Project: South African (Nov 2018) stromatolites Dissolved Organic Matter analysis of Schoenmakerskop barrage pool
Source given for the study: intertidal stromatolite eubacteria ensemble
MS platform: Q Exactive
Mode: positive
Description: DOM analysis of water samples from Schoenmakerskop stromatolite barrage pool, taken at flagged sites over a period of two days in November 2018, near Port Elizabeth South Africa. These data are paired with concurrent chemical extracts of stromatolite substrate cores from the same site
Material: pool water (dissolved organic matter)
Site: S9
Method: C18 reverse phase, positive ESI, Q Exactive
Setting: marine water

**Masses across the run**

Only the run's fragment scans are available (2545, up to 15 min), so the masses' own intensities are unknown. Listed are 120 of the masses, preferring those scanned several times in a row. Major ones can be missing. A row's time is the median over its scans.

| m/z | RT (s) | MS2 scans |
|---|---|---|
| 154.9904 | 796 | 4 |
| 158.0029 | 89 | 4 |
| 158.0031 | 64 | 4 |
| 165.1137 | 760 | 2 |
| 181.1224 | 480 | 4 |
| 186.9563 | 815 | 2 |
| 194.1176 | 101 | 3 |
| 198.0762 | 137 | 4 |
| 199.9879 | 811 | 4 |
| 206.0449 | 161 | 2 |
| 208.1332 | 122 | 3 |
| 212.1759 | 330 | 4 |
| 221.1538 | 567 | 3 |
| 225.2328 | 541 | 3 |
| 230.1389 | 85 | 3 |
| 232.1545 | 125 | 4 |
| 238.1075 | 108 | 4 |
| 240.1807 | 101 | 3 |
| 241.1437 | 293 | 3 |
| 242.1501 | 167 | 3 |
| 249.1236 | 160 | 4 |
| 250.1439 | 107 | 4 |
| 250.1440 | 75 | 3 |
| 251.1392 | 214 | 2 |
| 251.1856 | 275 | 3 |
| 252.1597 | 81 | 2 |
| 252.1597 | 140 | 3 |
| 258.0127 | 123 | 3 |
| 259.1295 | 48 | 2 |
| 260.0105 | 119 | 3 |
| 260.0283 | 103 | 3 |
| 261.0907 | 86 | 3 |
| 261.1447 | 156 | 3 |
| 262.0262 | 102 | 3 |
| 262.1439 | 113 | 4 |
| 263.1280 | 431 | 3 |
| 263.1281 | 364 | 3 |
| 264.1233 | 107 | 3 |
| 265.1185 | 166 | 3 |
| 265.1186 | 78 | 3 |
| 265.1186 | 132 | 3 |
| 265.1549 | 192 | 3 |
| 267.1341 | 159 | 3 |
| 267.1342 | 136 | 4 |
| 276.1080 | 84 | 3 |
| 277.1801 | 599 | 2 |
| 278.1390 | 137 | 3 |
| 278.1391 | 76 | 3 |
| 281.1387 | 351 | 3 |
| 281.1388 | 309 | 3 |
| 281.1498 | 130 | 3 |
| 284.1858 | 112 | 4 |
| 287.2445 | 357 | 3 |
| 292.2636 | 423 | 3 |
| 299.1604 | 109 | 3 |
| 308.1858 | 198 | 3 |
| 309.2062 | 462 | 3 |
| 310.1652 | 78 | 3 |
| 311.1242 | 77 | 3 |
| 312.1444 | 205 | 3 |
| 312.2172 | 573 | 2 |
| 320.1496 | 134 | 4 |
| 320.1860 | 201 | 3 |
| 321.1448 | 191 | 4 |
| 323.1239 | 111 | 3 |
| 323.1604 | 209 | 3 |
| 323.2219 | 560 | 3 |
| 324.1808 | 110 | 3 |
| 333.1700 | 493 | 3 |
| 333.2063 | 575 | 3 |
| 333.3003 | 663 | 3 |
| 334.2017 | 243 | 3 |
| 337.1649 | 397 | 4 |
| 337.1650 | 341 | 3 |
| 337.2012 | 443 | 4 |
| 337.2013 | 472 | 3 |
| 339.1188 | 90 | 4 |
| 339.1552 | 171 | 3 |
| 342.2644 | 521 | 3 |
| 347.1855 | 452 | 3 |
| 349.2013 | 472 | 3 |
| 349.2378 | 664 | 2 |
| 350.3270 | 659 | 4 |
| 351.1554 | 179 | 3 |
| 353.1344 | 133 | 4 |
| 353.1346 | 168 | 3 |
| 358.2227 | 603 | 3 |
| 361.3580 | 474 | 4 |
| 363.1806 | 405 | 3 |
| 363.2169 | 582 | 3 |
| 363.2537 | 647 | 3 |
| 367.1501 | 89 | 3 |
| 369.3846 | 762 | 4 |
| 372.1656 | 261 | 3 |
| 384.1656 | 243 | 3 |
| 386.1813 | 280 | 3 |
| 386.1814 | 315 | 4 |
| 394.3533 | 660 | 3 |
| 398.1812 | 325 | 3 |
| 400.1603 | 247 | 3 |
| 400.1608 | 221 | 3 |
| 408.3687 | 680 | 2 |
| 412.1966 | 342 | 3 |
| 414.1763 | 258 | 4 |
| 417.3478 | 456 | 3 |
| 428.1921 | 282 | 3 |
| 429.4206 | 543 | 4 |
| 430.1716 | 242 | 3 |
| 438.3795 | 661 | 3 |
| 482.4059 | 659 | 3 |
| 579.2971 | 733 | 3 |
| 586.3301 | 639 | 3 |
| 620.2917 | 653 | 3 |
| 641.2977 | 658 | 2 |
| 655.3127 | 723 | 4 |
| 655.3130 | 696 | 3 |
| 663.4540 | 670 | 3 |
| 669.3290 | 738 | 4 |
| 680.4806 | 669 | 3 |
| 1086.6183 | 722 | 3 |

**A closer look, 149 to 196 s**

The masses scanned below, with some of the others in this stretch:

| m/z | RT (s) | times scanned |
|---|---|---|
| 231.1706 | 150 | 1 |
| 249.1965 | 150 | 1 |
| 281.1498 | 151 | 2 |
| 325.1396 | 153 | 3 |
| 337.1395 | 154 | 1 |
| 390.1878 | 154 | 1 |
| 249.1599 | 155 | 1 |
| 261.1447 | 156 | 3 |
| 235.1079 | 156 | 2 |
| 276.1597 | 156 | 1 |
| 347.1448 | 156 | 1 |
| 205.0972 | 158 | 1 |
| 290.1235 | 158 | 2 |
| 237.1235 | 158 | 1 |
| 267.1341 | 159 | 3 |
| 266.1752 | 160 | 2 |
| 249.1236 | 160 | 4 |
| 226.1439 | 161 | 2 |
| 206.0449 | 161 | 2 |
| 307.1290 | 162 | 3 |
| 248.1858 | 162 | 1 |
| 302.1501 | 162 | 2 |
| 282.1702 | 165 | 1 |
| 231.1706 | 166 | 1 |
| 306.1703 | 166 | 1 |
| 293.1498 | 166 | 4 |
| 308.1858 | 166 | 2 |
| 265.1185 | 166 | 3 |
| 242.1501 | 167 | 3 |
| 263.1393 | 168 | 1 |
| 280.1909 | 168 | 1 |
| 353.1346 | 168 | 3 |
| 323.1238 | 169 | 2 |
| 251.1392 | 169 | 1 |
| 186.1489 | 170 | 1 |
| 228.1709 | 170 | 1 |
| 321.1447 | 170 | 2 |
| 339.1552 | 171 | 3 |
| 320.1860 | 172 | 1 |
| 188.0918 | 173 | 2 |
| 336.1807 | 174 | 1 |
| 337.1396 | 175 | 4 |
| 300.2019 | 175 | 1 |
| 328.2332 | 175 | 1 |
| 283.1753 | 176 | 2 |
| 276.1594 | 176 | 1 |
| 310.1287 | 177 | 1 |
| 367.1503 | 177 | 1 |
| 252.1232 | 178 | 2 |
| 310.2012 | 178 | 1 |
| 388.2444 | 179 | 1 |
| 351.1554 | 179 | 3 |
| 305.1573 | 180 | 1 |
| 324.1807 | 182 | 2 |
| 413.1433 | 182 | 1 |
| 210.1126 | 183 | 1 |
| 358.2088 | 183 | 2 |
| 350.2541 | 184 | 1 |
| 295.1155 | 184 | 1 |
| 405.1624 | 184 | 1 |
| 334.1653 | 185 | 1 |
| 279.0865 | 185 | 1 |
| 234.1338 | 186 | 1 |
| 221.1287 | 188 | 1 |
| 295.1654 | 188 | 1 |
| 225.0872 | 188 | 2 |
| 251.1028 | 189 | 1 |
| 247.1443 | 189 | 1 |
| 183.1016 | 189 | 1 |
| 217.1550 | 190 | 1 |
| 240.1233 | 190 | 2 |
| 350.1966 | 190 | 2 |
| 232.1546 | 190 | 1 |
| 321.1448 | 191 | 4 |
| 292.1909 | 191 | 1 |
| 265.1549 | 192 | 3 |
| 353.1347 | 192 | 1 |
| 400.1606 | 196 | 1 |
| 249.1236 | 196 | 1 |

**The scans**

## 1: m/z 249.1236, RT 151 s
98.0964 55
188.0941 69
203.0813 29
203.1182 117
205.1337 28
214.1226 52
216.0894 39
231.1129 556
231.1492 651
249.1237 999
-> Composition C13H17N2O3+; not identified further.
Fragment ions:
- m/z 249.1237 C13H17N2O3+ precursor
- m/z 231.1129 C13H15N2O2+ (loss of H2O)
- m/z 205.1337 C12H17N2O+ (loss of CO2)
- m/z 203.1182 C12H15N2O+ (loss of CH2O2)
- m/z 203.0813 C11H11N2O2+ (loss of C2H6O)
- m/z 188.0941 C11H12N2O+•
- m/z 98.0964 C6H12N+

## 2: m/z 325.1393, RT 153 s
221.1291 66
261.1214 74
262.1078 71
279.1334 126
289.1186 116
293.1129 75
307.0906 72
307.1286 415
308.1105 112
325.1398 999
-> Composition C15H21N2O6+; not identified further.
Fragment ions:
- m/z 325.1398 C15H21N2O6+ precursor
- m/z 307.1286 C15H19N2O5+ (loss of H2O)
- m/z 293.1129 C14H17N2O5+ (loss of CH4O)
- m/z 289.1186 C15H17N2O4+ (loss of 2 H2O)
- m/z 279.1334 C14H19N2O4+ (loss of CH2O2)
- m/z 262.1078 C14H16NO4+ (loss of CH5NO2)
- m/z 221.1291 C12H17N2O2+

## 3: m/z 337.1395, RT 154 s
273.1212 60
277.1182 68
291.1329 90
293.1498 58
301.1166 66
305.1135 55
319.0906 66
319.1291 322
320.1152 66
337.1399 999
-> Tentative composition C16H21N2O6+.
Fragment ions:
- m/z 337.1399 C16H21N2O6+ precursor
- m/z 319.1291 C16H19N2O5+ (loss of H2O)
- m/z 305.1135 C15H17N2O5+ (loss of CH4O)
- m/z 293.1498 C15H21N2O4+ (loss of CO2)
- m/z 291.1329 C15H19N2O4+ (loss of CH2O2)
- m/z 277.1182 C14H17N2O4+ (loss of C2H4O2)
- m/z 273.1212 C12H19NO6+•

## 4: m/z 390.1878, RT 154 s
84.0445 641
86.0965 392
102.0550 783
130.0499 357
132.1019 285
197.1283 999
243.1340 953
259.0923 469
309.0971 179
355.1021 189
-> Likely formula C16H27N3O8 ([M+H]+, ion C16H28N3O8+).
Fragment ions:
- m/z 259.0923 C10H15N2O6+
- m/z 243.1340 C11H19N2O4+
- m/z 197.1283 C10H17N2O2+
- m/z 132.1019 C6H14NO2+
- m/z 130.0499 C5H8NO3+
- m/z 102.0550 C4H8NO2+
- m/z 86.0965 C5H12N+
- m/z 84.0445 C4H6NO+

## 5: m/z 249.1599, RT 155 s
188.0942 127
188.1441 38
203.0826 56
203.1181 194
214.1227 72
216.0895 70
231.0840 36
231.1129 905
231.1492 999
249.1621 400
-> Composition C14H21N2O2+; not identified further.
Fragment ions:
- m/z 249.1621 C14H21N2O2+ precursor
- m/z 231.1492 C14H19N2O+ (loss of H2O)
- m/z 214.1227 C14H16NO+ (loss of H2O + NH3)
- m/z 203.1181 C12H15N2O+ (loss of C2H6O)
- m/z 188.0942 C11H12N2O+•

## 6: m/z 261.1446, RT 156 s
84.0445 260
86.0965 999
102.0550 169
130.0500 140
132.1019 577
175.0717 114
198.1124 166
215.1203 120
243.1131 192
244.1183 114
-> Likely formula C11H20N2O5 ([M+H]+, ion C11H21N2O5+). Likely class: Carboxylic acids and derivatives.
Fragment ions:
- m/z 244.1183 C11H18NO5+ (loss of NH3)
- m/z 198.1124 C10H16NO3+ (loss of CH5NO2)
- m/z 175.0717 C6H11N2O4+ (loss of C5H10O)
- m/z 132.1019 C6H14NO2+
- m/z 130.0500 C5H8NO3+
- m/z 102.0550 C4H8NO2+
- m/z 86.0965 C5H12N+
- m/z 84.0445 C4H6NO+

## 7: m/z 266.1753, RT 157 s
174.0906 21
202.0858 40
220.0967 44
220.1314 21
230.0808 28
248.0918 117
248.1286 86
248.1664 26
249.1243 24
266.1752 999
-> Composition C15H24NO3+; not identified further.

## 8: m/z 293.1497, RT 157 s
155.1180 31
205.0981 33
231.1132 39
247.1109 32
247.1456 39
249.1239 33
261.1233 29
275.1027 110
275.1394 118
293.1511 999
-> Composition C15H21N2O4+; not identified further.
Fragment ions:
- m/z 293.1511 C15H21N2O4+ precursor
- m/z 275.1394 C15H19N2O3+ (loss of H2O)
- m/z 261.1233 C14H17N2O3+ (loss of CH4O)
- m/z 249.1239 C13H17N2O3+ (loss of C2H4O)
- m/z 231.1132 C13H15N2O2+ (loss of C2H6O2)
- m/z 205.0981 C11H13N2O2+ (loss of C4H8O2)
- m/z 155.1180 C8H15N2O+

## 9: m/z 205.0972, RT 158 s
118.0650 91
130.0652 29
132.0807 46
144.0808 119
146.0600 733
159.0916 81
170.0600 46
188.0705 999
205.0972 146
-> Level 2: Tryptophan | C11H12N2O2 | [M+H]+ | NC(Cc1c[nH]c2ccccc12)C(=O)O Ambiguous: O=C(O)CNCc1c[nH]c2ccccc12 fits too.
Fragment ions:
- m/z 205.0972 C11H13N2O2+ precursor
- m/z 188.0705 C11H10NO2+ (loss of NH3)
- m/z 170.0600 C11H8NO+ (loss of H2O + NH3)
- m/z 159.0916 C10H11N2+ (loss of CH2O2)
- m/z 146.0600 C9H8NO+ (loss of C2H5NO)
- m/z 144.0808 C10H10N+ (loss of CH3NO2)
- m/z 132.0807 C9H10N+ (loss of C2H3NO2)
- m/z 130.0652 C9H8N+ (loss of C2H5NO2)
- m/z 118.0650 C8H8N+ (loss of C3H5NO2)

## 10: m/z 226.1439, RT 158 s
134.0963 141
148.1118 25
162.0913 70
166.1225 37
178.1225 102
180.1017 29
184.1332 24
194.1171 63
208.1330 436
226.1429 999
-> Likely formula C12H19NO3 ([M+H]+, ion C12H20NO3+).
Fragment ions:
- m/z 226.1429 C12H20NO3+ precursor
- m/z 208.1330 C12H18NO2+ (loss of H2O)
- m/z 194.1171 C11H16NO2+ (loss of CH4O)
- m/z 184.1332 C10H18NO2+ (loss of C2H2O)
- m/z 180.1017 C10H14NO2+ (loss of C2H6O)
- m/z 178.1225 C11H16NO+ (loss of CH4O2)
- m/z 166.1225 C10H16NO+ (loss of C2H4O2)
- m/z 162.0913 C10H12NO+
- m/z 148.1118 C10H14N+ (loss of C2H6O3)
- m/z 134.0963 C9H12N+ (loss of C3H8O3)

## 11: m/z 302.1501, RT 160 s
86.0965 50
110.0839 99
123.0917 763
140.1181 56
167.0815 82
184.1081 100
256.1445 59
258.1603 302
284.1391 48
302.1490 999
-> Likely formula C16H19N3O3 ([M+H]+, ion C16H20N3O3+). Likely class: Carboxylic acids and derivatives.
Fragment ions:
- m/z 302.1490 C16H20N3O3+ precursor
- m/z 284.1391 C16H18N3O2+ (loss of H2O)
- m/z 258.1603 C15H20N3O+ (loss of CO2)
- m/z 256.1445 C15H18N3O+ (loss of CH2O2)
- m/z 184.1081 C8H14N3O2+
- m/z 167.0815 C8H11N2O2+
- m/z 140.1181 C7H14N3+
- m/z 123.0917 C7H11N2+
- m/z 86.0965 C5H12N+

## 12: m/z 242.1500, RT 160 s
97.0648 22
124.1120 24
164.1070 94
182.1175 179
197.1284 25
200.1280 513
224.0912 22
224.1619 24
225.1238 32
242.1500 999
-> Likely formula C11H19N3O3 ([M+H]+, ion C11H20N3O3+).
Possible structures for C11H19N3O3 [M+H]+ (probability):
- CC1(O)CC2CNC(=N)NC2(C)C(=O)CC1O (11%)
- CC12CC3CNC(=N)NC3(C)C(O)(CC1O)O2 (9%)
- none of these (80%)
Fragment ions:
- m/z 242.1500 C11H20N3O3+ precursor
- m/z 225.1238 C11H17N2O3+ (loss of NH3)
- m/z 200.1280 C10H18NO3+ (loss of CH2N2)
- m/z 197.1284 C10H17N2O2+ (loss of CH3NO)
- m/z 182.1175 C10H16NO2+ (loss of CH4N2O)
- m/z 164.1070 C10H14NO+ (loss of CH6N2O2)
- m/z 124.1120 C8H14N+
- m/z 97.0648 C6H9O+

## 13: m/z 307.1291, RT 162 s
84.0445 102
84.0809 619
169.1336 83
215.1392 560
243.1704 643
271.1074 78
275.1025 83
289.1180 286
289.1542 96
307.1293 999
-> Tentative composition C15H19N2O5+.

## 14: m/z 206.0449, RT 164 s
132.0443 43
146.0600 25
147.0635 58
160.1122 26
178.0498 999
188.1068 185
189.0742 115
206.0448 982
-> Likely formula C10H7NO4 ([M+H]+, ion C10H8NO4+). Likely class: Quinolines and derivatives. A better scan would help confirm this.
Possible structures for C10H7NO4 [M+H]+ (probability):
- xanthurenic acid, O=C(O)c1cc(O)c2cccc(O)c2n1 (34%)
- 6-hydroxykynurenic acid, O=C(O)c1cc(=O)c2cc(O)ccc2[nH]1 (5%)
- (8-hydroxy-4-oxo-1H-quinolin-2-yl) formate, O=COc1cc(=O)c2cccc(O)c2[nH]1 (3%)
- none of these (58%)
Fragment ions:
- m/z 206.0448 C10H8NO4+ precursor
- m/z 178.0498 C9H8NO3+ (loss of CO)
- m/z 132.0443 C8H6NO+ (loss of C2H2O3)

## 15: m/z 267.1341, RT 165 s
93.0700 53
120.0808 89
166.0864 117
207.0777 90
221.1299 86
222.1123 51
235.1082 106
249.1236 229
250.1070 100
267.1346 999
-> Likely formula C13H18N2O4 ([M+H]+, ion C13H19N2O4+). A better scan would help confirm this.
Possible structures for C13H18N2O4 [M+H]+ (probability):
- COc1cc(OC)nc(C2CCCCC2C(=O)O)n1 (35%)
- none of these (65%)
Fragment ions:
- m/z 267.1346 C13H19N2O4+ precursor
- m/z 250.1070 C13H16NO4+ (loss of NH3)
- m/z 249.1236 C13H17N2O3+ (loss of H2O)
- m/z 235.1082 C12H15N2O3+ (loss of CH4O)
- m/z 222.1123 C12H16NO3+ (loss of CH3NO)
- m/z 166.0864 C9H12NO2+
- m/z 120.0808 C8H10N+
- m/z 93.0700 C7H9+

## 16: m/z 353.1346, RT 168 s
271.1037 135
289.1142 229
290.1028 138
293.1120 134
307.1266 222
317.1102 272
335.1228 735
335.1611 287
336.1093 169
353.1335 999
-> Tentative composition C16H21N2O7+.

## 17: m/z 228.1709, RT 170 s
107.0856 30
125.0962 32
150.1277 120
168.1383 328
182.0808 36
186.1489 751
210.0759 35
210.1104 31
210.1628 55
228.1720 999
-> Tentative composition C11H22N3O2+.
Fragment ions:
- m/z 228.1720 C11H22N3O2+ precursor
- m/z 186.1489 C10H20NO2+ (loss of CH2N2)
- m/z 168.1383 C10H18NO+ (loss of CH4N2O)
- m/z 150.1277 C10H16N+ (loss of CH6N2O2)
- m/z 125.0962 C8H13O+

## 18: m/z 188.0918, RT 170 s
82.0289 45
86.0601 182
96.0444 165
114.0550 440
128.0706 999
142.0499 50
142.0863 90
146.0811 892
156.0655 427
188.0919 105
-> Composition C8H14NO4+; not identified further.
Fragment ions:
- m/z 188.0919 C8H14NO4+ precursor
- m/z 156.0655 C7H10NO3+ (loss of CH4O)
- m/z 146.0811 C6H12NO3+ (loss of C2H2O)
- m/z 142.0863 C7H12NO2+ (loss of CH2O2)
- m/z 142.0499 C6H8NO3+ (loss of C2H6O)
- m/z 128.0706 C6H10NO2+ (loss of C2H4O2)
- m/z 114.0550 C5H8NO2+ (loss of C3H6O2)
- m/z 96.0444 C5H6NO+ (loss of C3H8O3)
- m/z 86.0601 C4H8NO+
- m/z 82.0289 C4H4NO+

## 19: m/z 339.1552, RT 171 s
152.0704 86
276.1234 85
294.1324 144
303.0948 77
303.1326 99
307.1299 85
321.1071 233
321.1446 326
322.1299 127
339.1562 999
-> Composition C16H23N2O6+; not identified further.

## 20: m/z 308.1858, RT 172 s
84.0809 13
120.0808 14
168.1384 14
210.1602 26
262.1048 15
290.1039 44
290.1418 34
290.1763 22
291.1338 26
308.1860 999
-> Tentative composition C17H26NO4+. A better scan would help confirm this.

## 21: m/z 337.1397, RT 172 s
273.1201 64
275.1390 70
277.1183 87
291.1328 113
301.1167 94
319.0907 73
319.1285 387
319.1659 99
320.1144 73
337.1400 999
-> Likely formula C16H20N2O6 ([M+H]+, ion C16H21N2O6+).
Fragment ions:
- m/z 337.1400 C16H21N2O6+ precursor
- m/z 319.1285 C16H19N2O5+ (loss of H2O)
- m/z 277.1183 C14H17N2O4+ (loss of C2H4O2)
- m/z 275.1390 C15H19N2O3+ (loss of CH2O3)
- m/z 273.1201 C12H19NO6+•

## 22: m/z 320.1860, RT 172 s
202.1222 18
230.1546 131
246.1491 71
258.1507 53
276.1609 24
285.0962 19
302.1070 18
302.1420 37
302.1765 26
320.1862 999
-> Tentative composition C18H26NO4+. The call may need more than this one scan.

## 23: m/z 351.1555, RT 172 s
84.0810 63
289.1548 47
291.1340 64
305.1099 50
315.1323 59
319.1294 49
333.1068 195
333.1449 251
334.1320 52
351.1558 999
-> Tentative composition C17H23N2O6+. A better scan would help confirm this.

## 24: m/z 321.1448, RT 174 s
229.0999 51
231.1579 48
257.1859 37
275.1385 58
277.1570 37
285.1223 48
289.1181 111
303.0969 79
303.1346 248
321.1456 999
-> Composition C16H21N2O5+; not identified further.

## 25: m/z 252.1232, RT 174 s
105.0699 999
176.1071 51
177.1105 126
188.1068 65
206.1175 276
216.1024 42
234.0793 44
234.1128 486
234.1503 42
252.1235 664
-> Likely formula C13H17NO4 ([M+H]+, ion C13H18NO4+).
Possible structures for C13H17NO4 [M+H]+ (probability):
- 2-(2-phenylethylamino)pentanedioic acid, O=C(O)CCC(NCCc1ccccc1)C(=O)O (in silico) (10%)
- none of these (90%)
Fragment ions:
- m/z 252.1235 C13H18NO4+ precursor
- m/z 234.1128 C13H16NO3+ (loss of H2O)
- m/z 216.1024 C13H14NO2+ (loss of 2 H2O)
- m/z 206.1175 C12H16NO2+ (loss of CH2O2)
- m/z 188.1068 C12H14NO+ (loss of CH2O2 + H2O)
- m/z 176.1071 C11H14NO+ (loss of C2H4O3)
- m/z 105.0699 C8H9+

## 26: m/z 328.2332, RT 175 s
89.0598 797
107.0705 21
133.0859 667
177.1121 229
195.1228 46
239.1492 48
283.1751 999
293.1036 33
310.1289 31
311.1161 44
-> Likely formula C14H30O7 ([M+NH4]+, ion C14H34NO7+).
Fragment ions:
- m/z 283.1751 C12H27O7+ (loss of C2H7N)
- m/z 239.1492 C10H23O6+ (loss of C4H11NO)
- m/z 195.1228 C8H19O5+
- m/z 177.1121 C8H17O4+
- m/z 133.0859 C6H13O3+
- m/z 89.0598 C4H9O2+

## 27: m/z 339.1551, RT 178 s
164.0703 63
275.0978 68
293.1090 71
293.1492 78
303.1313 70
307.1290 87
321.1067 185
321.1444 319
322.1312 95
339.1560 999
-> Composition C16H23N2O6+; not identified further.
Possible structures for C16H22N2O6 [M+H]+ (probability):
- Pyriferine b, C=C1CCC(OC)C(=O)C1=C(O)C1(C)NC(=O)CCC(N)C(=O)O1 (13%)
- none of these (87%)
Fragment ions:
- m/z 339.1560 C16H23N2O6+ precursor
- m/z 321.1444 C16H21N2O5+ (loss of H2O)
- m/z 307.1290 C15H19N2O5+ (loss of CH4O)
- m/z 293.1492 C15H21N2O4+ (loss of CH2O2)
- m/z 164.0703 C9H10NO2+

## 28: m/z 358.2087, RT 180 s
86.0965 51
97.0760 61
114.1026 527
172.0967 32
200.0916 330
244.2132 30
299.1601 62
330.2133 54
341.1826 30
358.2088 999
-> C15H27N5O5, [M+H]+: 3-[[(2S)-1-(4-carbamimidamidobutylamino)-4-methyl-1-oxopentan-2-yl]carbamoyl]oxirane-2-carboxylic acid or an isomer (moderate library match). CC(C)CC(N=C(O)C1OC1C(=O)O)C(O)=NCCCCNC(=N)N.
Fragment ions:
- m/z 358.2088 C15H28N5O5+ precursor
- m/z 341.1826 C15H25N4O5+ (loss of NH3)
- m/z 330.2133 C14H28N5O4+ (loss of CO)
- m/z 299.1601 C14H23N2O5+ (loss of CH5N3)
- m/z 244.2132 C11H26N5O+
- m/z 200.0916 C9H14NO4+
- m/z 172.0967 C8H14NO3+
- m/z 114.1026 C5H12N3+
- m/z 97.0760 C5H9N2+
- m/z 86.0965 C5H12N+

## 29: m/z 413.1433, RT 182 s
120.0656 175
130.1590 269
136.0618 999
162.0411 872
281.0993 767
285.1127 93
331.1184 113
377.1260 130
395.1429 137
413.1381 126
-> Likely N6-Threonylcarbamoyladenosine, CC(O)C(NC(=O)Nc1ncnc2c1ncn2C1OC(CO)C(O)C1O)C(=O)O or a close isomer (C15H20N6O8, [M+H]+).
Possible structures for C15H20N6O8 [M+H]+ (probability):
- N6-Threonylcarbamoyladenosine, CC(O)C(NC(=O)Nc1ncnc2c1ncn2C1OC(CO)C(O)C1O)C(=O)O (16%)
- none of these (84%)
Fragment ions:
- m/z 413.1381 C15H21N6O8+ precursor
- m/z 281.0993 C10H13N6O4+
- m/z 162.0411 C6H4N5O+
- m/z 136.0618 C5H6N5+
- m/z 120.0656 C4H10NO3+

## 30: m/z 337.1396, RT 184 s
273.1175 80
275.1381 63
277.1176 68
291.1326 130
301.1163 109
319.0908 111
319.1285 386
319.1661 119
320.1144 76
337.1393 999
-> Tentative composition C16H21N2O6+.
Fragment ions:
- m/z 337.1393 C16H21N2O6+ precursor
- m/z 319.1285 C16H19N2O5+ (loss of H2O)
- m/z 277.1176 C14H17N2O4+ (loss of C2H4O2)
- m/z 275.1381 C15H19N2O3+ (loss of CH2O3)

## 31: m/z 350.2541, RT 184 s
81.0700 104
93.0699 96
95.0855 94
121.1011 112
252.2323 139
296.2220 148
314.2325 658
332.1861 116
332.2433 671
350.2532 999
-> Likely formula C17H35NO6 ([M+H]+, ion C17H36NO6+).
Fragment ions:
- m/z 350.2532 C17H36NO6+ precursor
- m/z 332.2433 C17H34NO5+ (loss of H2O)
- m/z 314.2325 C17H32NO4+ (loss of 2 H2O)
- m/z 296.2220 C17H30NO3+ (loss of 3 H2O)
- m/z 252.2323 C16H30NO+
- m/z 121.1011 C9H13+
- m/z 95.0855 C7H11+
- m/z 93.0699 C7H9+
- m/z 81.0700 C6H9+

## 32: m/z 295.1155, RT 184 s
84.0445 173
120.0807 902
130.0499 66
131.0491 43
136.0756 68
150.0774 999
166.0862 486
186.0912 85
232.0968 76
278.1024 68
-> Fragments with one fitting formula: 166.0862 C9H12NO2+, 150.0774 C6H8N5+, 136.0756 C8H10NO+, 130.0499 C5H8NO3+, 120.0807 C8H10N+, 84.0445 C4H6NO+. Possible markers: 120.0807 (phenylalanine immonium), 84.0445 (glutamate or glutamine fragment). Ranked ion formulas (unconfirmed): C11H15N6O4+ 0.12.

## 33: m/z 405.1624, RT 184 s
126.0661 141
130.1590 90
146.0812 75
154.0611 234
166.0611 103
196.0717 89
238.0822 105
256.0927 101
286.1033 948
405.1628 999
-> Fragments with one fitting formula: 154.0611 C6H8N3O2+, 146.0812 C6H12NO3+, 130.1590 C8H20N+, 126.0661 C5H8N3O+. Ranked ion formulas (unconfirmed): C15H25N4O9+ 0.47.

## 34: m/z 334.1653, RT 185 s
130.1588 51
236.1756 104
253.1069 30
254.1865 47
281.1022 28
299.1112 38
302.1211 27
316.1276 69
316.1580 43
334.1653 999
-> Tentative composition C18H24NO5+. A better scan would help confirm this.

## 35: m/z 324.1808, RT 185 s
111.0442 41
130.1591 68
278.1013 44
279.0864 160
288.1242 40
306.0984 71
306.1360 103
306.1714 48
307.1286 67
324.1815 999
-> Tentative composition C17H26NO5+.

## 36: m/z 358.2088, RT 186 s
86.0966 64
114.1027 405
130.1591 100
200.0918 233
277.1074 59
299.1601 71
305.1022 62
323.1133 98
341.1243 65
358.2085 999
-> Likely CC(C)CC(NC(=O)C1OC1C(=O)O)C(=O)NCCCCNC(=N)N or a close isomer (C15H27N5O5, [M+H]+).
Possible structures for C15H27N5O5 [M+H]+ (probability):
- CC(C)CC(NC(=O)C1OC1C(=O)O)C(=O)NCCCCNC(=N)N (24%)
- CCC(C)C(NC(=O)C1OC1C(=O)O)C(=O)NCCCCNC(=N)N (in silico) (4%)
- CC(C)CC(NC(=O)C1OC1C(=O)O)C(=O)NCCCCN=CNN (3%)
- none of these (69%)
Fragment ions:
- m/z 358.2085 C15H28N5O5+ precursor
- m/z 299.1601 C14H23N2O5+ (loss of CH5N3)
- m/z 200.0918 C9H14NO4+
- m/z 130.1591 C8H20N+
- m/z 114.1027 C5H12N3+
- m/z 86.0966 C5H12N+

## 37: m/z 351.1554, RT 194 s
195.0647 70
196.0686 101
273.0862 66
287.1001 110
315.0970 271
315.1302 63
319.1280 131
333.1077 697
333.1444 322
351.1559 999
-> Tentative composition C17H23N2O6+. A better scan would help confirm this.

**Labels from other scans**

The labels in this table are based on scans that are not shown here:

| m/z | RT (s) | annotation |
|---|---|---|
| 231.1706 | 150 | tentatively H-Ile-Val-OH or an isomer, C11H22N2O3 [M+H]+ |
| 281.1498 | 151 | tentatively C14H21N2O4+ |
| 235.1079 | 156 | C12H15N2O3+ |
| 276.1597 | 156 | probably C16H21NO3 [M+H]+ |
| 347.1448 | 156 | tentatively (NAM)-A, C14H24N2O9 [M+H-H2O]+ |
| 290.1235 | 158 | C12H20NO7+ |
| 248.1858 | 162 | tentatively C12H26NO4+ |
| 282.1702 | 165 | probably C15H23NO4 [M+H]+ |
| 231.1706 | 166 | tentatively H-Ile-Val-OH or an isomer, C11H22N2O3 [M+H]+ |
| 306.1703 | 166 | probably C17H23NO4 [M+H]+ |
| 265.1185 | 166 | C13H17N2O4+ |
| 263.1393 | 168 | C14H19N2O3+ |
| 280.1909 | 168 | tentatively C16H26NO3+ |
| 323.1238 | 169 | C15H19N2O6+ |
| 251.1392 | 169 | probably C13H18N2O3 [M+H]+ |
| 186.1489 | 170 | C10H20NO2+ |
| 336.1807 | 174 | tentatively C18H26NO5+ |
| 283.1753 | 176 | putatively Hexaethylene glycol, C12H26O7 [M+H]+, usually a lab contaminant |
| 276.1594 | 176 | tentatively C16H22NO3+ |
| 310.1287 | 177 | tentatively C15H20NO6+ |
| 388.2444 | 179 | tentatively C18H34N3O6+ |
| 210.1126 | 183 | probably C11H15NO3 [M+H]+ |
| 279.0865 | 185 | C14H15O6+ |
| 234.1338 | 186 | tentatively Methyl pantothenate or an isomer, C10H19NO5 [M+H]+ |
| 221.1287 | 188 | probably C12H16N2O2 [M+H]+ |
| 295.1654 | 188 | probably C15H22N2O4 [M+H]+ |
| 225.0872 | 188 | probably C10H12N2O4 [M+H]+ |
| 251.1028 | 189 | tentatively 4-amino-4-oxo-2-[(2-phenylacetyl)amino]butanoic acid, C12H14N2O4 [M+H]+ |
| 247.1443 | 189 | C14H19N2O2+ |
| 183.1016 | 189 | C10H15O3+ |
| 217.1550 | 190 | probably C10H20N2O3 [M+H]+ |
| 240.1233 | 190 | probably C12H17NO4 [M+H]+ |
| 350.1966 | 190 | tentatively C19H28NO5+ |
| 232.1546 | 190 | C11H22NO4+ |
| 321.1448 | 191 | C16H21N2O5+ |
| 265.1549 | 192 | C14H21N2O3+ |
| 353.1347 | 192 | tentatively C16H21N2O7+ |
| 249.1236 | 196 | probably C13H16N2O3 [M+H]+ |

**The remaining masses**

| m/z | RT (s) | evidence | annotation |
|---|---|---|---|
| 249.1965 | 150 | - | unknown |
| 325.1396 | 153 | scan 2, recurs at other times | C15H21N2O6+ (perhaps background, or a peak's tail) |
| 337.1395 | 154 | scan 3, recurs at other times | tentatively C16H21N2O6+ (perhaps background, or a peak's tail) |
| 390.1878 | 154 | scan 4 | probably C16H27N3O8 [M+H]+ |
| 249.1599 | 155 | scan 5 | C14H21N2O2+ |
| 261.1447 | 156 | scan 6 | probably C11H20N2O5 [M+H]+ |
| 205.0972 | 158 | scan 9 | putatively Tryptophan or an isomer, C11H12N2O2 [M+H]+ |
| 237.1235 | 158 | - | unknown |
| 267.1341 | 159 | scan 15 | probably C13H18N2O4 [M+H]+ |
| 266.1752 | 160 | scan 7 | probably C15H24NO3+ |
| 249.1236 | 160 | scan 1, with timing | probably [M+H-H2O]+ of the molecule that gives 267.1341 (C13H18N2O4) |
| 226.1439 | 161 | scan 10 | probably C12H19NO3 [M+H]+ |
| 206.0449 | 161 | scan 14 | probably C10H7NO4 [M+H]+ |
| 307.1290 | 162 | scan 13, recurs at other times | tentatively C15H19N2O5+ (perhaps background, or a peak's tail) |
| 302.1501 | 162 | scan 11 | probably C16H19N3O3 [M+H]+ |
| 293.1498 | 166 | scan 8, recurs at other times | C15H21N2O4+ (perhaps background, or a peak's tail) |
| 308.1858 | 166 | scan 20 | tentatively C17H26NO4+ |
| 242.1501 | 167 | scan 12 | probably C11H19N3O3 [M+H]+ |
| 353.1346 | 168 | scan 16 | tentatively C16H21N2O7+ |
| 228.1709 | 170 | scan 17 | tentatively C11H22N3O2+ |
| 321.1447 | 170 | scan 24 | probably C16H21N2O5+ |
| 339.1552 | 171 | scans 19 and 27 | probably C16H23N2O6+ |
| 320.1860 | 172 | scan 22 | tentatively C18H26NO4+ |
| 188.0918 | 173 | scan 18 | C8H14NO4+ |
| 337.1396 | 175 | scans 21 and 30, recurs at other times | probably C16H20N2O6 [M+H]+ (perhaps background, or a peak's tail) |
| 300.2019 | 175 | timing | probably [M+NH4]+ of the molecule that gives 283.1753 (putatively Hexaethylene glycol), usually a lab contaminant |
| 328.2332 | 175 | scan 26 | probably C14H30O7 [M+NH4]+ |
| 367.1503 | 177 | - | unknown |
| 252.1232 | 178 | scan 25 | probably C13H17NO4 [M+H]+ |
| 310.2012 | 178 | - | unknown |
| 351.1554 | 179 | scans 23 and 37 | tentatively C17H23N2O6+ |
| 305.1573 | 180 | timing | probably [M+Na]+ of the molecule that gives 283.1753 (putatively Hexaethylene glycol), usually a lab contaminant |
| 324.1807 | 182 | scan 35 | tentatively C17H26NO5+ |
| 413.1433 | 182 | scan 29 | likely N6-Threonylcarbamoyladenosine or an isomer, C15H20N6O8 [M+H]+ |
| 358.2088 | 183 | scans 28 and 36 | likely CC(C)CC(NC(=O)C1OC1C(=O)O)C(=O)NCCCCNC(=N)N or an isomer, C15H27N5O5 [M+H]+, usually a lab contaminant |
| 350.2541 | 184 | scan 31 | probably C17H35NO6 [M+H]+ |
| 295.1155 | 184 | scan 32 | unknown |
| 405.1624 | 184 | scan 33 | unknown |
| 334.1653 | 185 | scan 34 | tentatively C18H24NO5+ |
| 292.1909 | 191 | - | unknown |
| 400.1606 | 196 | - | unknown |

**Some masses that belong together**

- At 159 s, 2 masses probably come from one molecule, C13H18N2O4: 267.1341 [M+H]+ and 249.1236 [M+H-H2O]+.
- At 176 s, 3 masses probably come from one molecule, putatively Hexaethylene glycol (C12H26O7), usually a lab contaminant: 283.1753 [M+H]+, 305.1573 [M+Na]+ and 300.2019 [M+NH4]+.